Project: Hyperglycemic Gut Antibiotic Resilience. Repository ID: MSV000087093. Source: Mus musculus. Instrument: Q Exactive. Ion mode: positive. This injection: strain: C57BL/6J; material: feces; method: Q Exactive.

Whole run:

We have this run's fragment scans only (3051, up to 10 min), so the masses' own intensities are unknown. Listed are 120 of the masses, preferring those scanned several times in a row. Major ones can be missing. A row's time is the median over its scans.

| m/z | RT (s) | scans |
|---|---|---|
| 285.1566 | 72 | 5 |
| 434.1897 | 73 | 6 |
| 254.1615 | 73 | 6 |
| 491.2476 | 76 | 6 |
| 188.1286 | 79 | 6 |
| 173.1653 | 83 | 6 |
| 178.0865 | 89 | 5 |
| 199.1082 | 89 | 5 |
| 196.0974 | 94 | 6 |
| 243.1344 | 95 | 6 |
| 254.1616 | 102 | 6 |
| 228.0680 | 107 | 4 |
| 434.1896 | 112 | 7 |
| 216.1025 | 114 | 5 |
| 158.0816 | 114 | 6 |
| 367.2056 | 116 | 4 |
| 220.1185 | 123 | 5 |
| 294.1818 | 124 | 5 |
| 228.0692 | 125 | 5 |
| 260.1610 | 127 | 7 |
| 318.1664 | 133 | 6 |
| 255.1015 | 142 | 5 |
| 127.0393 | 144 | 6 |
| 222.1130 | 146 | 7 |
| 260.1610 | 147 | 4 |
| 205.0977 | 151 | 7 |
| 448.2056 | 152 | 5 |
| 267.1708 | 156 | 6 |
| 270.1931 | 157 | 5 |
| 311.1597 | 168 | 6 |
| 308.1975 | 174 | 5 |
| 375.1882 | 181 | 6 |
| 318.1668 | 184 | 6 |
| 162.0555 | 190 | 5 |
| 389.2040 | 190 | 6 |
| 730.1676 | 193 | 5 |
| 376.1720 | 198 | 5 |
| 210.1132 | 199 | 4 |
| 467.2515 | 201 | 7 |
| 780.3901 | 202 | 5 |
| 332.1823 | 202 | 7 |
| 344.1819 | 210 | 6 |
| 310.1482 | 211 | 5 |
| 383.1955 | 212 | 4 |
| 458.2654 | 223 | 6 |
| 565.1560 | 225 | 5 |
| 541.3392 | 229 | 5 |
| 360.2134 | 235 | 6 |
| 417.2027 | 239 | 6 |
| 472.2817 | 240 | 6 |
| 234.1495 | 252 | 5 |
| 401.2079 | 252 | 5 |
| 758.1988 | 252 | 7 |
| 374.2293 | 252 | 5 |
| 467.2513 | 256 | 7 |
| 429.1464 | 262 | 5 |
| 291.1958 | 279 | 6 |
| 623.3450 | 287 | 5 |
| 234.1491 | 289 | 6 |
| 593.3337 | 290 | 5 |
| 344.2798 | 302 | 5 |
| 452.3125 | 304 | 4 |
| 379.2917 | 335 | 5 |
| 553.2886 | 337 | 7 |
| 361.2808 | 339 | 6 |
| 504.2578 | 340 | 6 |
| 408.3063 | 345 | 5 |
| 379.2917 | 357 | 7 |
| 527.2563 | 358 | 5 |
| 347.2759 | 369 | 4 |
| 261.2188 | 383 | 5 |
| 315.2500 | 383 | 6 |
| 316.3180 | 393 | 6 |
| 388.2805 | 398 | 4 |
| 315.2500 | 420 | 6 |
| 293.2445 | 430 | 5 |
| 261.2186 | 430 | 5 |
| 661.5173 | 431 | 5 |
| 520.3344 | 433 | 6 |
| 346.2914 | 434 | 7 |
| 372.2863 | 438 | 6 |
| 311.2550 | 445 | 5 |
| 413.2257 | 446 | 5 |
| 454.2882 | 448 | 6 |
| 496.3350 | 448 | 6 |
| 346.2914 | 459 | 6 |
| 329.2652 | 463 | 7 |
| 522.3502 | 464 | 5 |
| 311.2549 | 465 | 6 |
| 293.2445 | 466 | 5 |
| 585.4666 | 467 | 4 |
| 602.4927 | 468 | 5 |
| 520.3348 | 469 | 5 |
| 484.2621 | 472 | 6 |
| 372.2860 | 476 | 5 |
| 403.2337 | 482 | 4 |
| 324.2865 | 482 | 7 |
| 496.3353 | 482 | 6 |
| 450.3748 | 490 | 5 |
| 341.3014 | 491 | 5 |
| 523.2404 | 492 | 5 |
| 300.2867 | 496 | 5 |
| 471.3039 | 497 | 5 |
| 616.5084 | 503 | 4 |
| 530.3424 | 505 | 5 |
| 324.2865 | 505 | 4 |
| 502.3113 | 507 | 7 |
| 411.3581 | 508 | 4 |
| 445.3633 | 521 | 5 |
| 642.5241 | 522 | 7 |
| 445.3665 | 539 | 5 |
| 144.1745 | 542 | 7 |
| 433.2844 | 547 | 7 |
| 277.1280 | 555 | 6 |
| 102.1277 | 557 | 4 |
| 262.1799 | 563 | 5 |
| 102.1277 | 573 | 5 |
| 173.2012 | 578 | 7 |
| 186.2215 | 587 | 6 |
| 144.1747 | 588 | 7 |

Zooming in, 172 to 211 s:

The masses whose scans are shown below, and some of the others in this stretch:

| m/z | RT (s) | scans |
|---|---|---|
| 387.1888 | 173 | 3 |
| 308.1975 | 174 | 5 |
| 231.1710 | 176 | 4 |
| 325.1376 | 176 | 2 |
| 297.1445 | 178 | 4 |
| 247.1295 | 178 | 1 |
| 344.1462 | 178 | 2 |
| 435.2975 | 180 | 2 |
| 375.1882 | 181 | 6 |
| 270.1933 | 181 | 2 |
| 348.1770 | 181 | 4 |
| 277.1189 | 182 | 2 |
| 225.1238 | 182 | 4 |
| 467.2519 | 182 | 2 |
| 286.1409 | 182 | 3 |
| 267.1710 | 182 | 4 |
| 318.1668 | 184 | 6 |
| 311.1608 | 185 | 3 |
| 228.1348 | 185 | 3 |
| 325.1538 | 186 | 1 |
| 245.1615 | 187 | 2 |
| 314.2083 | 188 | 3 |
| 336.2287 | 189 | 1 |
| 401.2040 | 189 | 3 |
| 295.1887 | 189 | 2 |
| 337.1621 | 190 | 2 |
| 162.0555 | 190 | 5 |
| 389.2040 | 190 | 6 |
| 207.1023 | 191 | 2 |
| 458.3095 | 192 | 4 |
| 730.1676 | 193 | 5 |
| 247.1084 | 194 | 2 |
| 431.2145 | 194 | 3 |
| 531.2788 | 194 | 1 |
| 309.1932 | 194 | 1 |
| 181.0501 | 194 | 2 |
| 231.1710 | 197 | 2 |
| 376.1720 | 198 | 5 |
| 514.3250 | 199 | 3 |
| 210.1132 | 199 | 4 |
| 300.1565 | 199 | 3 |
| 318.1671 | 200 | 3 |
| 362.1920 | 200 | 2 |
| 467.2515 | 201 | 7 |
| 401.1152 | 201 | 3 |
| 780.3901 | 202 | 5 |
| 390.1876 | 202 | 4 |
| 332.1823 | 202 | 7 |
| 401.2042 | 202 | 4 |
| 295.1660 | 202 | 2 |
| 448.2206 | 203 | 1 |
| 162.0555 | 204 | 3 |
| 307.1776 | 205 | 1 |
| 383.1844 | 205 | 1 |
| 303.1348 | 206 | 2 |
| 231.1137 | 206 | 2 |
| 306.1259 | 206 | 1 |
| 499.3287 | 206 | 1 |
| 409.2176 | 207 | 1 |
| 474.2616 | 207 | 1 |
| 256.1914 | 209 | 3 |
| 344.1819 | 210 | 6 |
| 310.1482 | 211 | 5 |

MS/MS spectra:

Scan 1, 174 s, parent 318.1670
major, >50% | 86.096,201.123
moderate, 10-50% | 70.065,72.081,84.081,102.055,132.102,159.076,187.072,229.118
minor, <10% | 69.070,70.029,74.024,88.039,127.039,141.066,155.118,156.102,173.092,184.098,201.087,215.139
Likely formula C13H23N3O6 ([M+H]+, ion C13H24N3O6+).
Peak formulas, by exact mass: 229.118 C10H17N2O4+ (loss of C3H7NO2) | 215.139 C10H19N2O3+ | 201.123 C9H17N2O3+ | 201.087 C8H13N2O4+ | 187.072 C7H11N2O4+ | 184.098 C9H14NO3+ | 173.092 C7H13N2O3+ | 159.076 C6H11N2O3+ | 156.102 C8H14NO2+ | 155.118 C8H15N2O+ | 141.066 C6H9N2O2+ | 132.102 C6H14NO2+ | 127.039 C6H7O3+ | 102.055 C4H8NO2+ | 88.039 C3H6NO2+ | 86.096 C5H12N+ | 84.081 C5H10N+ | 74.024 C2H4NO2+ | 72.081 C4H10N+ | 70.065 C4H8N+ | 70.029 C3H4NO+ | 69.070 C5H9+

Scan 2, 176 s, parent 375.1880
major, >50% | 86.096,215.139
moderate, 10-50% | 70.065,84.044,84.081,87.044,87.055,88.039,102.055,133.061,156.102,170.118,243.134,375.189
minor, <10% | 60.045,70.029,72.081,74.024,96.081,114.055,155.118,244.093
Likely formula C15H26N4O7 ([M+H]+, ion C15H27N4O7+).
Peak formulas, by exact mass: 375.189 precursor | 244.093 C9H14N3O5+ | 243.134 C11H19N2O4+ | 215.139 C10H19N2O3+ | 170.118 C9H16NO2+ | 156.102 C8H14NO2+ | 155.118 C8H15N2O+ | 133.061 C4H9N2O3+ | 114.055 C5H8NO2+ | 102.055 C4H8NO2+ | 96.081 C6H10N+ | 88.039 C3H6NO2+ | 87.055 C3H7N2O+ | 87.044 C4H7O2+ | 86.096 C5H12N+ | 84.081 C5H10N+ | 84.044 C4H6NO+ | 74.024 C2H4NO2+ | 72.081 C4H10N+ | 70.065 C4H8N+ | 70.029 C3H4NO+ | 60.045 C2H6NO+

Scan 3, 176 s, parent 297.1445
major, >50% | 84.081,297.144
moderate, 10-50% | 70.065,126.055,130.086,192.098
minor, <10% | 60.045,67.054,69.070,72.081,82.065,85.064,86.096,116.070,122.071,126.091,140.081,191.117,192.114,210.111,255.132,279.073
Likely formula C14H20N2O5 ([M+H]+, ion C14H21N2O5+).
Chance of each structure for C14H20N2O5 [M+H]+: CC(=O)NC(CCCCn1cc(O)c(=O)cc1C)C(=O)O (in silico), p=0.10 | CC(=O)NC(CCCCn1ccc(=O)c(O)c1C)C(=O)O (in silico), p=0.07 | other, p=0.83
Peak formulas, by exact mass: 297.144 precursor | 255.132 C12H19N2O4+ (loss of C2H2O) | 210.111 C11H16NO3+ (loss of C3H5NO2) | 191.117 C11H15N2O+ | 130.086 C6H12NO2+ | 126.091 C7H12NO+ | 126.055 C6H8NO2+ | 116.070 C5H10NO2+ | 86.096 C5H12N+ | 85.064 C5H9O+ | 84.081 C5H10N+ | 82.065 C5H8N+ | 72.081 C4H10N+ | 70.065 C4H8N+ | 69.070 C5H9+ | 67.054 C5H7+ | 60.045 C2H6NO+

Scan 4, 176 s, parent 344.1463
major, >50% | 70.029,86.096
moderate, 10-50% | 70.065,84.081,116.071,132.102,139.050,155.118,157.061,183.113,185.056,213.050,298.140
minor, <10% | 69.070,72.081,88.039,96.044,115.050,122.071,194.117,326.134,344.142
Likely formula C14H21N3O7 ([M+H]+, ion C14H22N3O7+). This scan alone may not settle the call.
Peak formulas, by exact mass: 344.142 precursor | 326.134 C14H20N3O6+ (loss of H2O) | 298.140 C13H20N3O5+ (loss of CH2O2) | 213.050 C8H9N2O5+ | 194.117 C11H16NO2+ | 185.056 C7H9N2O4+ | 183.113 C9H15N2O2+ | 157.061 C6H9N2O3+ | 155.118 C8H15N2O+ | 139.050 C6H7N2O2+ | 132.102 C6H14NO2+ | 122.071 C6H8N3+ | 116.071 C5H10NO2+ | 115.050 C4H7N2O2+ | 96.044 C5H6NO+ | 88.039 C3H6NO2+ | 86.096 C5H12N+ | 84.081 C5H10N+ | 72.081 C4H10N+ | 70.065 C4H8N+ | 70.029 C3H4NO+ | 69.070 C5H9+

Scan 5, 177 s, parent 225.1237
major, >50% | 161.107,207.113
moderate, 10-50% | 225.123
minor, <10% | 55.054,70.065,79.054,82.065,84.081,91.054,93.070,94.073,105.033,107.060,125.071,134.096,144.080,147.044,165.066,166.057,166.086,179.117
Likely formula C11H16N2O3 ([M+H]+, ion C11H17N2O3+).
Peak formulas, by exact mass: 225.123 precursor | 207.113 C11H15N2O2+ (loss of H2O) | 179.117 C10H15N2O+ (loss of CH2O2) | 161.107 C10H13N2+ (loss of CH2O2 + H2O) | 84.081 C5H10N+ | 82.065 C5H8N+ | 55.054 C4H7+

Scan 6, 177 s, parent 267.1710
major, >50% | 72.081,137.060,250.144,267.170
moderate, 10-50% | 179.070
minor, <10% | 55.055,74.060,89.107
[M+H]+ of C14H22N2O3, probably COc1cc(CCC(=O)NCCCCN)ccc1O.
Chance of each structure for C14H22N2O3 [M+H]+: COc1cc(CCC(=O)NCCCCN)ccc1O, p=0.77 | other, p=0.23
Peak formulas, by exact mass: 267.170 precursor | 250.144 C14H20NO3+ (loss of NH3) | 179.070 C10H11O3+ (loss of C4H12N2) | 137.060 C8H9O2+ | 72.081 C4H10N+

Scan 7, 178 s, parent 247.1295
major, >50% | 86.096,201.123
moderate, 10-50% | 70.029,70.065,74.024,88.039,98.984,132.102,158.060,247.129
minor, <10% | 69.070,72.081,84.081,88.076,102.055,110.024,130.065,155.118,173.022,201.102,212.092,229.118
Likely formula C10H18N2O5 ([M+H]+, ion C10H19N2O5+).
Chance of each structure for C10H18N2O5 [M+H]+: beta-Aspartylleucine, CC(C)CC(NC(=O)CC(N)C(=O)O)C(=O)O, p=0.43 | Asp-Ile, CCC(C)C(NC(=O)C(N)CC(=O)O)C(=O)O, p=0.03 | other, p=0.54
Peak formulas, by exact mass: 247.129 precursor | 229.118 C10H17N2O4+ (loss of H2O) | 212.092 C10H14NO4+ (loss of H2O + NH3) | 201.123 C9H17N2O3+ (loss of CH2O2) | 158.060 C10H8NO+ | 155.118 C8H15N2O+ (loss of C2H4O4) | 132.102 C6H14NO2+ | 130.065 C9H8N+ | 110.024 C5H4NO2+ | 102.055 C4H8NO2+ | 88.076 C4H10NO+ | 88.039 C3H6NO2+ | 86.096 C5H12N+ | 84.081 C5H10N+ | 74.024 C2H4NO2+ | 72.081 C4H10N+ | 70.065 C4H8N+ | 70.029 C3H4NO+ | 69.070 C5H9+

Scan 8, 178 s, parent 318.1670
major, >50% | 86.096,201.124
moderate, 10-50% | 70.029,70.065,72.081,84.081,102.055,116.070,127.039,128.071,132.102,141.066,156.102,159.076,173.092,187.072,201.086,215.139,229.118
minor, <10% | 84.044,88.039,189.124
Likely formula C13H23N3O6 ([M+H]+, ion C13H24N3O6+).
Peak formulas, by exact mass: 229.118 C10H17N2O4+ (loss of C3H7NO2) | 215.139 C10H19N2O3+ | 201.124 C9H17N2O3+ | 201.086 C8H13N2O4+ | 189.124 C8H17N2O3+ | 187.072 C7H11N2O4+ | 173.092 C7H13N2O3+ | 159.076 C6H11N2O3+ | 156.102 C8H14NO2+ | 141.066 C6H9N2O2+ | 132.102 C6H14NO2+ | 128.071 C6H10NO2+ | 127.039 C6H7O3+ | 116.070 C5H10NO2+ | 102.055 C4H8NO2+ | 88.039 C3H6NO2+ | 86.096 C5H12N+ | 84.081 C5H10N+ | 84.044 C4H6NO+ | 72.081 C4H10N+ | 70.065 C4H8N+ | 70.029 C3H4NO+

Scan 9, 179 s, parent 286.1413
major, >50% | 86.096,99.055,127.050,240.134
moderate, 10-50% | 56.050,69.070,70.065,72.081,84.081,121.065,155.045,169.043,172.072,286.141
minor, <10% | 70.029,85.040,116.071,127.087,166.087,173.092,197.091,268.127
Best ion formula, uncertain: C12H20N3O5+.
Peak formulas, by exact mass: 286.141 precursor | 268.127 C12H18N3O4+ (loss of H2O) | 240.134 C11H18N3O3+ (loss of CH2O2) | 197.091 C9H13N2O3+ (loss of C3H7NO2) | 173.092 C7H13N2O3+ | 172.072 C6H10N3O3+ | 166.087 C9H12NO2+ | 155.045 C6H7N2O3+ | 127.087 C6H11N2O+ | 127.050 C5H7N2O2+ | 121.065 C8H9O+ | 116.071 C5H10NO2+ | 99.055 C4H7N2O+ | 86.096 C5H12N+ | 84.081 C5H10N+ | 72.081 C4H10N+ | 70.065 C4H8N+ | 70.029 C3H4NO+ | 69.070 C5H9+ | 56.050 C3H6N+

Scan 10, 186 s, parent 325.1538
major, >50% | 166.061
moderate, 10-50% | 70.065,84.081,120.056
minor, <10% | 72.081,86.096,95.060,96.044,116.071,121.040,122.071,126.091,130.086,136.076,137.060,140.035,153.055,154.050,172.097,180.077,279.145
Formula only (level 4): C19H20N2O3, [M+H]+.
Peak formulas, by exact mass: 140.035 C6H6NO3+ | 137.060 C8H9O2+ | 130.086 C6H12NO2+ | 121.040 C6H5N2O+ | 86.096 C5H12N+ | 84.081 C5H10N+ | 70.065 C4H8N+

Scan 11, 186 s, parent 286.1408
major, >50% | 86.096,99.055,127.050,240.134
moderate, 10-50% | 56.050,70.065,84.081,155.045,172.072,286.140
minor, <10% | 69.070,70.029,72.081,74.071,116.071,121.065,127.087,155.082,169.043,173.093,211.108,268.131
Ion formula C15H21NNaO3+; adduct and structure open. Another ion of the same compound would help confirm this.
Peak formulas, by exact mass: 286.140 precursor | 268.131 C15H19NNaO2+ (loss of H2O) | 240.134 C14H19NNaO+ (loss of CH2O2) | 172.072 C9H11NNaO+ | 155.045 C9H8NaO+ | 116.071 C5H10NO2+ | 86.096 C5H12N+ | 84.081 C5H10N+ | 70.065 C4H8N+ | 70.029 C3H4NO+ | 69.070 C5H9+ | 56.050 C3H6N+

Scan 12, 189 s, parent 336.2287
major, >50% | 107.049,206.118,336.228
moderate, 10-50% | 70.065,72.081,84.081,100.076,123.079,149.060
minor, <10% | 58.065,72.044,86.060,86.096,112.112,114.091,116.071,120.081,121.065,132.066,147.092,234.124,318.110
Likely formula C18H29N3O3 ([M+H]+, ion C18H30N3O3+). Likely class: Phenols.
Chance of each structure for C18H29N3O3 [M+H]+: CC(=O)NCCCCNCCCNC(=O)CCc1ccc(O)cc1 (in silico), p=0.20 | CC(=O)NCCCNCCCCNC(=O)CCc1ccc(O)cc1 (in silico), p=0.03 | other, p=0.77
Peak formulas, by exact mass: 336.228 precursor | 234.124 C12H16N3O2+ | 206.118 C12H16NO2+ | 149.060 C9H9O2+ | 132.066 C5H10NO3+ | 120.081 C8H10N+ | 114.091 C6H12NO+ | 107.049 C7H7O+ | 100.076 C5H10NO+ | 86.096 C5H12N+ | 84.081 C5H10N+ | 72.081 C4H10N+ | 70.065 C4H8N+

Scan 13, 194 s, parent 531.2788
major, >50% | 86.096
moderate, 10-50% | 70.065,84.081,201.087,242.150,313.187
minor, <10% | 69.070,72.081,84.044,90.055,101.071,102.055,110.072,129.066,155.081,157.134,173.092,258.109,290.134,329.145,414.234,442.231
Fragments with one fitting formula: 102.055 C4H8NO2+, 101.071 C4H9N2O+, 86.096 C5H12N+, 84.081 C5H10N+, 72.081 C4H10N+, 70.065 C4H8N+.

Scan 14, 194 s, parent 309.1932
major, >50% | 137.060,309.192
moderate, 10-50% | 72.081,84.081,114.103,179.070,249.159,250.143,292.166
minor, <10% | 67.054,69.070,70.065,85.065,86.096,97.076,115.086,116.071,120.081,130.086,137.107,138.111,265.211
Likely formula C15H24N4O3 ([M+H]+, ion C15H25N4O3+).
Chance of each structure for C15H24N4O3 [M+H]+: COc1cc(CCC(=O)NCCCCNC(=N)N)ccc1O (in silico), p=0.13 | COc1ccc(CCC(=O)NCCCCNC(=N)N)cc1O (in silico), p=0.07 | other, p=0.80
Peak formulas, by exact mass: 309.192 precursor | 292.166 C15H22N3O3+ (loss of NH3) | 250.143 C14H20NO3+ (loss of CH5N3) | 249.159 C14H21N2O2+ (loss of CH4N2O) | 179.070 C10H11O3+ | 137.107 C8H13N2+ | 137.060 C8H9O2+ | 130.086 C6H12NO2+ | 115.086 C5H11N2O+ | 114.103 C5H12N3+ | 97.076 C5H9N2+ | 86.096 C5H12N+ | 84.081 C5H10N+ | 72.081 C4H10N+ | 70.065 C4H8N+

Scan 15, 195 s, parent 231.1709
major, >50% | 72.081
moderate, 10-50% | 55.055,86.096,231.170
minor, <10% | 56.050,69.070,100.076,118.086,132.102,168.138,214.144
Likely formula C11H22N2O3 ([M+H]+, ion C11H23N2O3+). Likely class: Carboxylic acids and derivatives.
Chance of each structure for C11H22N2O3 [M+H]+: Valylleucine, CC(C)CC(NC(=O)C(N)C(C)C)C(=O)O, p=0.15 | ValylIsoleucine, CCC(C)C(NC(=O)C(N)C(C)C)C(=O)O, p=0.09 | other, p=0.76
Peak formulas, by exact mass: 231.170 precursor | 214.144 C11H20NO3+ (loss of NH3) | 132.102 C6H14NO2+ (loss of C5H9NO) | 118.086 C5H12NO2+ | 100.076 C5H10NO+ | 86.096 C5H12N+ | 72.081 C4H10N+ | 55.055 C4H7+

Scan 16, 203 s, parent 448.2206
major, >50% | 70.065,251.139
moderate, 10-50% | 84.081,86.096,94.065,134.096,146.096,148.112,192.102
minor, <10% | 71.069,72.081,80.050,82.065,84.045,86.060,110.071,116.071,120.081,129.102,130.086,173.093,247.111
Fragments with one fitting formula: 86.096 C5H12N+, 86.060 C4H8NO+, 84.081 C5H10N+, 72.081 C4H10N+, 70.065 C4H8N+.

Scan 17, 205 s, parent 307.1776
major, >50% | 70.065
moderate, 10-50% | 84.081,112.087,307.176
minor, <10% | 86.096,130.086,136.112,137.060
Likely formula C15H22N4O3 ([M+H]+, ion C15H23N4O3+). This scan alone may not settle the call.
Peak formulas, by exact mass: 307.176 precursor | 136.112 C9H14N+ | 112.087 C5H10N3+ | 86.096 C5H12N+ | 84.081 C5H10N+ | 70.065 C4H8N+

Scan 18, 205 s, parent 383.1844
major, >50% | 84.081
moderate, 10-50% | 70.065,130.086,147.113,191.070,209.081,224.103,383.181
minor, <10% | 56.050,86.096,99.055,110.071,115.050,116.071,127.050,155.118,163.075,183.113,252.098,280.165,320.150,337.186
Best ion formula, uncertain: C18H27N2O7+. Likely class: Carboxylic acids and derivatives. This scan alone may not settle the call.
Peak formulas, by exact mass: 383.181 precursor | 320.150 C17H22NO5+ (loss of CH5NO2) | 209.081 C11H13O4+ | 191.070 C11H11O3+ | 183.113 C9H15N2O2+ | 163.075 C10H11O2+ | 155.118 C8H15N2O+ | 147.113 C6H15N2O2+ | 130.086 C6H12NO2+ | 127.050 C5H7N2O2+ | 99.055 C4H7N2O+ | 84.081 C5H10N+ | 70.065 C4H8N+ | 56.050 C3H6N+

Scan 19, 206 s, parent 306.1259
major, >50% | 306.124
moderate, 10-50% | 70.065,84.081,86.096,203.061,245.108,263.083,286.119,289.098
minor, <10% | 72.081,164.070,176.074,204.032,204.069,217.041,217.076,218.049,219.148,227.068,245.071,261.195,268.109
[M+H]+ of C15H16FN3O3, probably NCCNc1cc2c(cc1F)c(=O)c(C(=O)O)cn2C1CC1.
Chance of each structure for C15H16FN3O3 [M+H]+: NCCNc1cc2c(cc1F)c(=O)c(C(=O)O)cn2C1CC1, p=0.75 | other, p=0.25
Peak formulas, by exact mass: 306.124 precursor | 289.098 C15H14FN2O3+ (loss of NH3) | 286.119 C15H16N3O3+ (loss of HF) | 263.083 C13H12FN2O3+ (loss of C2H5N) | 245.108 C14H14FN2O+ (loss of CH3NO2) | 245.071 C13H10FN2O2+ (loss of C2H7NO) | 227.068 C14H11O3+ (loss of CH6FN3) | 217.041 C11H6FN2O2+ (loss of C4H11NO) | 86.096 C5H12N+ | 84.081 C5H10N+ | 72.081 C4H10N+ | 70.065 C4H8N+

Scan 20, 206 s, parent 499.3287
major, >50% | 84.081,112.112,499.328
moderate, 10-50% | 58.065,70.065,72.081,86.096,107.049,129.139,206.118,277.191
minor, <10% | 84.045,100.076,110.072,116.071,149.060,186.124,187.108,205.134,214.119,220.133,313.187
[M+H]+ of C28H42N4O4; a weak lead is O=C(CCc1ccccc1O)NCCCNCCCCNCCCNC(=O)CCc1ccccc1O or something close to it. Likely class: Phenols.
Chance of each structure for C28H42N4O4 [M+H]+: O=C(CCc1ccccc1O)NCCCNCCCCNCCCNC(=O)CCc1ccccc1O, p=0.17 | NCCCNCCCCN(CCCNC(=O)CCc1ccc(O)cc1)C(=O)CCc1ccc(O)cc1 (in silico), p=0.07 | O=C(CCc1ccc(O)cc1)NCCCNCCCCNCCCNC(=O)CCc1ccc(O)cc1, p=0.04 | other, p=0.72
Peak formulas, by exact mass: 499.328 precursor | 313.187 C14H25N4O4+ | 277.191 C16H25N2O2+ | 220.133 C13H18NO2+ | 214.119 C9H16N3O3+ | 206.118 C12H16NO2+ | 205.134 C12H17N2O+ | 187.108 C8H15N2O3+ | 186.124 C8H16N3O2+ | 149.060 C9H9O2+ | 129.139 C7H17N2+ | 116.071 C5H10NO2+ | 112.112 C7H14N+ | 110.072 C5H8N3+ | 107.049 C7H7O+ | 100.076 C5H10NO+ | 86.096 C5H12N+ | 84.081 C5H10N+ | 84.045 C4H6NO+ | 72.081 C4H10N+ | 70.065 C4H8N+ | 58.065 C3H8N+

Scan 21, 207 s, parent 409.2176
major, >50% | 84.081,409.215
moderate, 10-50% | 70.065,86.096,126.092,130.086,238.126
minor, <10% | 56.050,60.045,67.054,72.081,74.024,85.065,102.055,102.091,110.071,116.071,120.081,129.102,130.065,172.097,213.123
Fragments with one fitting formula: 86.096 C5H12N+, 84.081 C5H10N+, 70.065 C4H8N+, 60.045 C2H6NO+. Tentative formulas, best first: C17H33N2O9+, score 0.09.

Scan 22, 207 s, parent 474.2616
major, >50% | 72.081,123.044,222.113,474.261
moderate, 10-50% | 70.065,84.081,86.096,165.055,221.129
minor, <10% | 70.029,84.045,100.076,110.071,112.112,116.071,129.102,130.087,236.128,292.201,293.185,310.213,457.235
[M+H]+ of C25H35N3O6; a weak lead is NCCCCN(CCCNC(=O)CCc1ccc(O)c(O)c1)C(=O)CCc1ccc(O)c(O)c1 or something close to it.
Chance of each structure for C25H35N3O6 [M+H]+: NCCCCN(CCCNC(=O)CCc1ccc(O)c(O)c1)C(=O)CCc1ccc(O)c(O)c1, p=0.31 | Di-dihydrocaffeoyl spermidine, O=C(CCc1ccc(O)c(O)c1)NCCCCNCCCNC(=O)CCc1ccc(O)c(O)c1, p=0.14 | NCCCN(CCCCNC(=O)CCc1ccc(O)c(O)c1)C(=O)CCc1ccc(O)c(O)c1, p=0.07 | NCCCNCCCCN(C(=O)CCc1ccc(O)c(O)c1)C(=O)CCc1ccc(O)c(O)c1, p=0.06 | other, p=0.42
Peak formulas, by exact mass: 474.261 precursor | 457.235 C25H33N2O6+ (loss of NH3) | 293.185 C16H25N2O3+ | 292.201 C16H26N3O2+ | 236.128 C13H18NO3+ | 222.113 C12H16NO3+ | 221.129 C12H17N2O2+ | 165.055 C9H9O3+ | 130.087 C6H12NO2+ | 129.102 C6H13N2O+ | 123.044 C7H7O2+ | 116.071 C5H10NO2+ | 112.112 C7H14N+ | 110.071 C5H8N3+ | 100.076 C5H10NO+ | 86.096 C5H12N+ | 84.081 C5H10N+ | 84.045 C4H6NO+ | 72.081 C4H10N+ | 70.065 C4H8N+ | 70.029 C3H4NO+

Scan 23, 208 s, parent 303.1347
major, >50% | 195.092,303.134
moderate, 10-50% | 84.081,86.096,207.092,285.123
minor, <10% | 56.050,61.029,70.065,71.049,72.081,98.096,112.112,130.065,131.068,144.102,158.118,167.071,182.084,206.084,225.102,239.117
[M+H]+ of C16H18N2O4; best candidate, uncertain: Aspergillspin B, OCC(O)C(O)CC(O)c1nccc2c1[nH]c1ccccc12.
Chance of each structure for C16H18N2O4 [M+H]+: Aspergillspin B, OCC(O)C(O)CC(O)c1nccc2c1[nH]c1ccccc12, p=0.66 | other, p=0.34
Peak formulas, by exact mass: 303.134 precursor | 285.123 C16H17N2O3+ (loss of H2O) | 239.117 C15H15N2O+ (loss of CH2O2 + H2O) | 225.102 C14H13N2O+ (loss of C2H6O3) | 207.092 C14H11N2+ | 195.092 C13H11N2+ | 167.071 C9H11O3+ | 144.102 C7H14NO2+ | 98.096 C6H12N+ | 86.096 C5H12N+ | 84.081 C5H10N+ | 72.081 C4H10N+ | 70.065 C4H8N+ | 61.029 C2H5O2+

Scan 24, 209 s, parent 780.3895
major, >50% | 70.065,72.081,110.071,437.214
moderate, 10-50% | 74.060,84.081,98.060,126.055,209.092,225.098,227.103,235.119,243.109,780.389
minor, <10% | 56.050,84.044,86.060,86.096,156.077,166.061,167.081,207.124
Best ion formula, uncertain: C34H54N9O12+.
Chance of each structure for C34H53N9O12 [M+H]+: CC(=O)NC(C(=O)NC(C(=O)NC(C(=O)N1CCCC1C(=O)N1CCCC1C(=O)NC(Cc1cnc[nH]1)C(=O)NC(CO)C(=O)O)C(C)C)C(C)O)C(C)O (in silico), p=0.14 | other, p=0.86
Peak formulas, by exact mass: 780.389 precursor | 209.092 C10H13N2O3+ | 167.081 C8H11N2O2+ | 166.061 C7H8N3O2+ | 156.077 C6H10N3O2+ | 126.055 C6H8NO2+ | 110.071 C5H8N3+ | 98.060 C5H8NO+ | 86.096 C5H12N+ | 86.060 C4H8NO+ | 84.081 C5H10N+ | 84.044 C4H6NO+ | 74.060 C3H8NO+ | 72.081 C4H10N+ | 70.065 C4H8N+ | 56.050 C3H6N+

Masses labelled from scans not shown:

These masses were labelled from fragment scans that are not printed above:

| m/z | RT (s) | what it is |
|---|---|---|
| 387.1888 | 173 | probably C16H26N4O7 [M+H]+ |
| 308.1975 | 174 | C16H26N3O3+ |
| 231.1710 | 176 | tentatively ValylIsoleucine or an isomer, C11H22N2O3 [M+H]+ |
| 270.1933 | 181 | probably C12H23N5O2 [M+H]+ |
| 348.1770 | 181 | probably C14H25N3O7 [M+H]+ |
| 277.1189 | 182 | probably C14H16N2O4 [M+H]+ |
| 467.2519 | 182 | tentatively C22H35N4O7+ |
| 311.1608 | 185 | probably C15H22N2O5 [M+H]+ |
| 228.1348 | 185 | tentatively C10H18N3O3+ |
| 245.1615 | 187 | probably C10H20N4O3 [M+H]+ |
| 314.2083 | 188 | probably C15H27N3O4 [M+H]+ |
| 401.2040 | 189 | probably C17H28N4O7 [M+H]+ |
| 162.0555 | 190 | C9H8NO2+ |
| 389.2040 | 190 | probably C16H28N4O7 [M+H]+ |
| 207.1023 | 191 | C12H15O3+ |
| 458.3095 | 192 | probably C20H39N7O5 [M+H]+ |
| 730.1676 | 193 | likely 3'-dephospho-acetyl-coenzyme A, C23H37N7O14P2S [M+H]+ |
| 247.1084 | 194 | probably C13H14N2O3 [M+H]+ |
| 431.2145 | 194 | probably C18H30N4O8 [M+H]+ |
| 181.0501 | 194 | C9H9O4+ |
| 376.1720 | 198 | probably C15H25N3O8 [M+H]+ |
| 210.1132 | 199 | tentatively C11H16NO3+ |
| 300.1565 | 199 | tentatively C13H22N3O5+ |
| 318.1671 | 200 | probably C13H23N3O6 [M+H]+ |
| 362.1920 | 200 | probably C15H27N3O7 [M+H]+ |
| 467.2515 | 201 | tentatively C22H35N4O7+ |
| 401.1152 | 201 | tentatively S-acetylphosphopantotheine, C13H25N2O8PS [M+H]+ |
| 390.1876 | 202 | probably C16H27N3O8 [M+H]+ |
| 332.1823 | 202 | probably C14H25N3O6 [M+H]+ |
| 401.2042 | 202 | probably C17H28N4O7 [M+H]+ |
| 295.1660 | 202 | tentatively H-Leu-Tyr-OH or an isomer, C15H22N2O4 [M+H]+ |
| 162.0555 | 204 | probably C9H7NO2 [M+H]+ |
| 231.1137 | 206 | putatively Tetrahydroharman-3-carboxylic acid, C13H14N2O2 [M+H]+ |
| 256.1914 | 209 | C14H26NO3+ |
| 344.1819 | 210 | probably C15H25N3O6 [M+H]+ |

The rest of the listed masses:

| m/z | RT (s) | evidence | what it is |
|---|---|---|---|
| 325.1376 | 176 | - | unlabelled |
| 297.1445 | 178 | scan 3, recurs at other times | probably C14H20N2O5 [M+H]+ (perhaps background, or a peak's tail) |
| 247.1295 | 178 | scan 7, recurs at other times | probably C10H18N2O5 [M+H]+ (perhaps background, or a peak's tail) |
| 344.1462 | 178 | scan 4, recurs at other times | probably C14H21N3O7 [M+H]+ (perhaps background, or a peak's tail) |
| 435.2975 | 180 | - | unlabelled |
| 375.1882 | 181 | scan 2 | probably C15H26N4O7 [M+H]+ |
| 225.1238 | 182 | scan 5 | probably C11H16N2O3 [M+H]+ |
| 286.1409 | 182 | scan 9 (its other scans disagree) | tentatively C12H20N3O5+ |
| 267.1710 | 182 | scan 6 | likely COc1cc(CCC(=O)NCCCCN)ccc1O, C14H22N2O3 [M+H]+ |
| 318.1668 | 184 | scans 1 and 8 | probably C13H23N3O6 [M+H]+ |
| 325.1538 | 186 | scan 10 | probably C19H20N2O3 [M+H]+ |
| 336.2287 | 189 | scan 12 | probably C18H29N3O3 [M+H]+ |
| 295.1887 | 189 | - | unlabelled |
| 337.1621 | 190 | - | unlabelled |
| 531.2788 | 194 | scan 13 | unlabelled |
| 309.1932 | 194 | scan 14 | probably C15H24N4O3 [M+H]+ |
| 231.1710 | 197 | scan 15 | probably C11H22N2O3 [M+H]+ |
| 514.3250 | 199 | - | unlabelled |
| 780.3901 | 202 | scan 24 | tentatively C34H54N9O12+ |
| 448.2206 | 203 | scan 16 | unlabelled |
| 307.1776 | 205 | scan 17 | probably C15H22N4O3 [M+H]+ |
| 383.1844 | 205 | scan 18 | tentatively C18H27N2O7+ |
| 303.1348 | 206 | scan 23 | tentatively Aspergillspin B, C16H18N2O4 [M+H]+ |
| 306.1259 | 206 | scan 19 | likely NCCNc1cc2c(cc1F)c(=O)c(C(=O)O)cn2C1CC1, C15H16FN3O3 [M+H]+ |
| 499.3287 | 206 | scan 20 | tentatively O=C(CCc1ccccc1O)NCCCNCCCCNCCCNC(=O)CCc1ccccc1O or an isomer, C28H42N4O4 [M+H]+ |
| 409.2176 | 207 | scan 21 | unlabelled |
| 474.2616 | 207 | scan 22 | tentatively NCCCCN(CCCNC(=O)CCc1ccc(O)c(O)c1)C(=O)CCc1ccc(O)c(O)c1 or an isomer, C25H35N3O6 [M+H]+ |
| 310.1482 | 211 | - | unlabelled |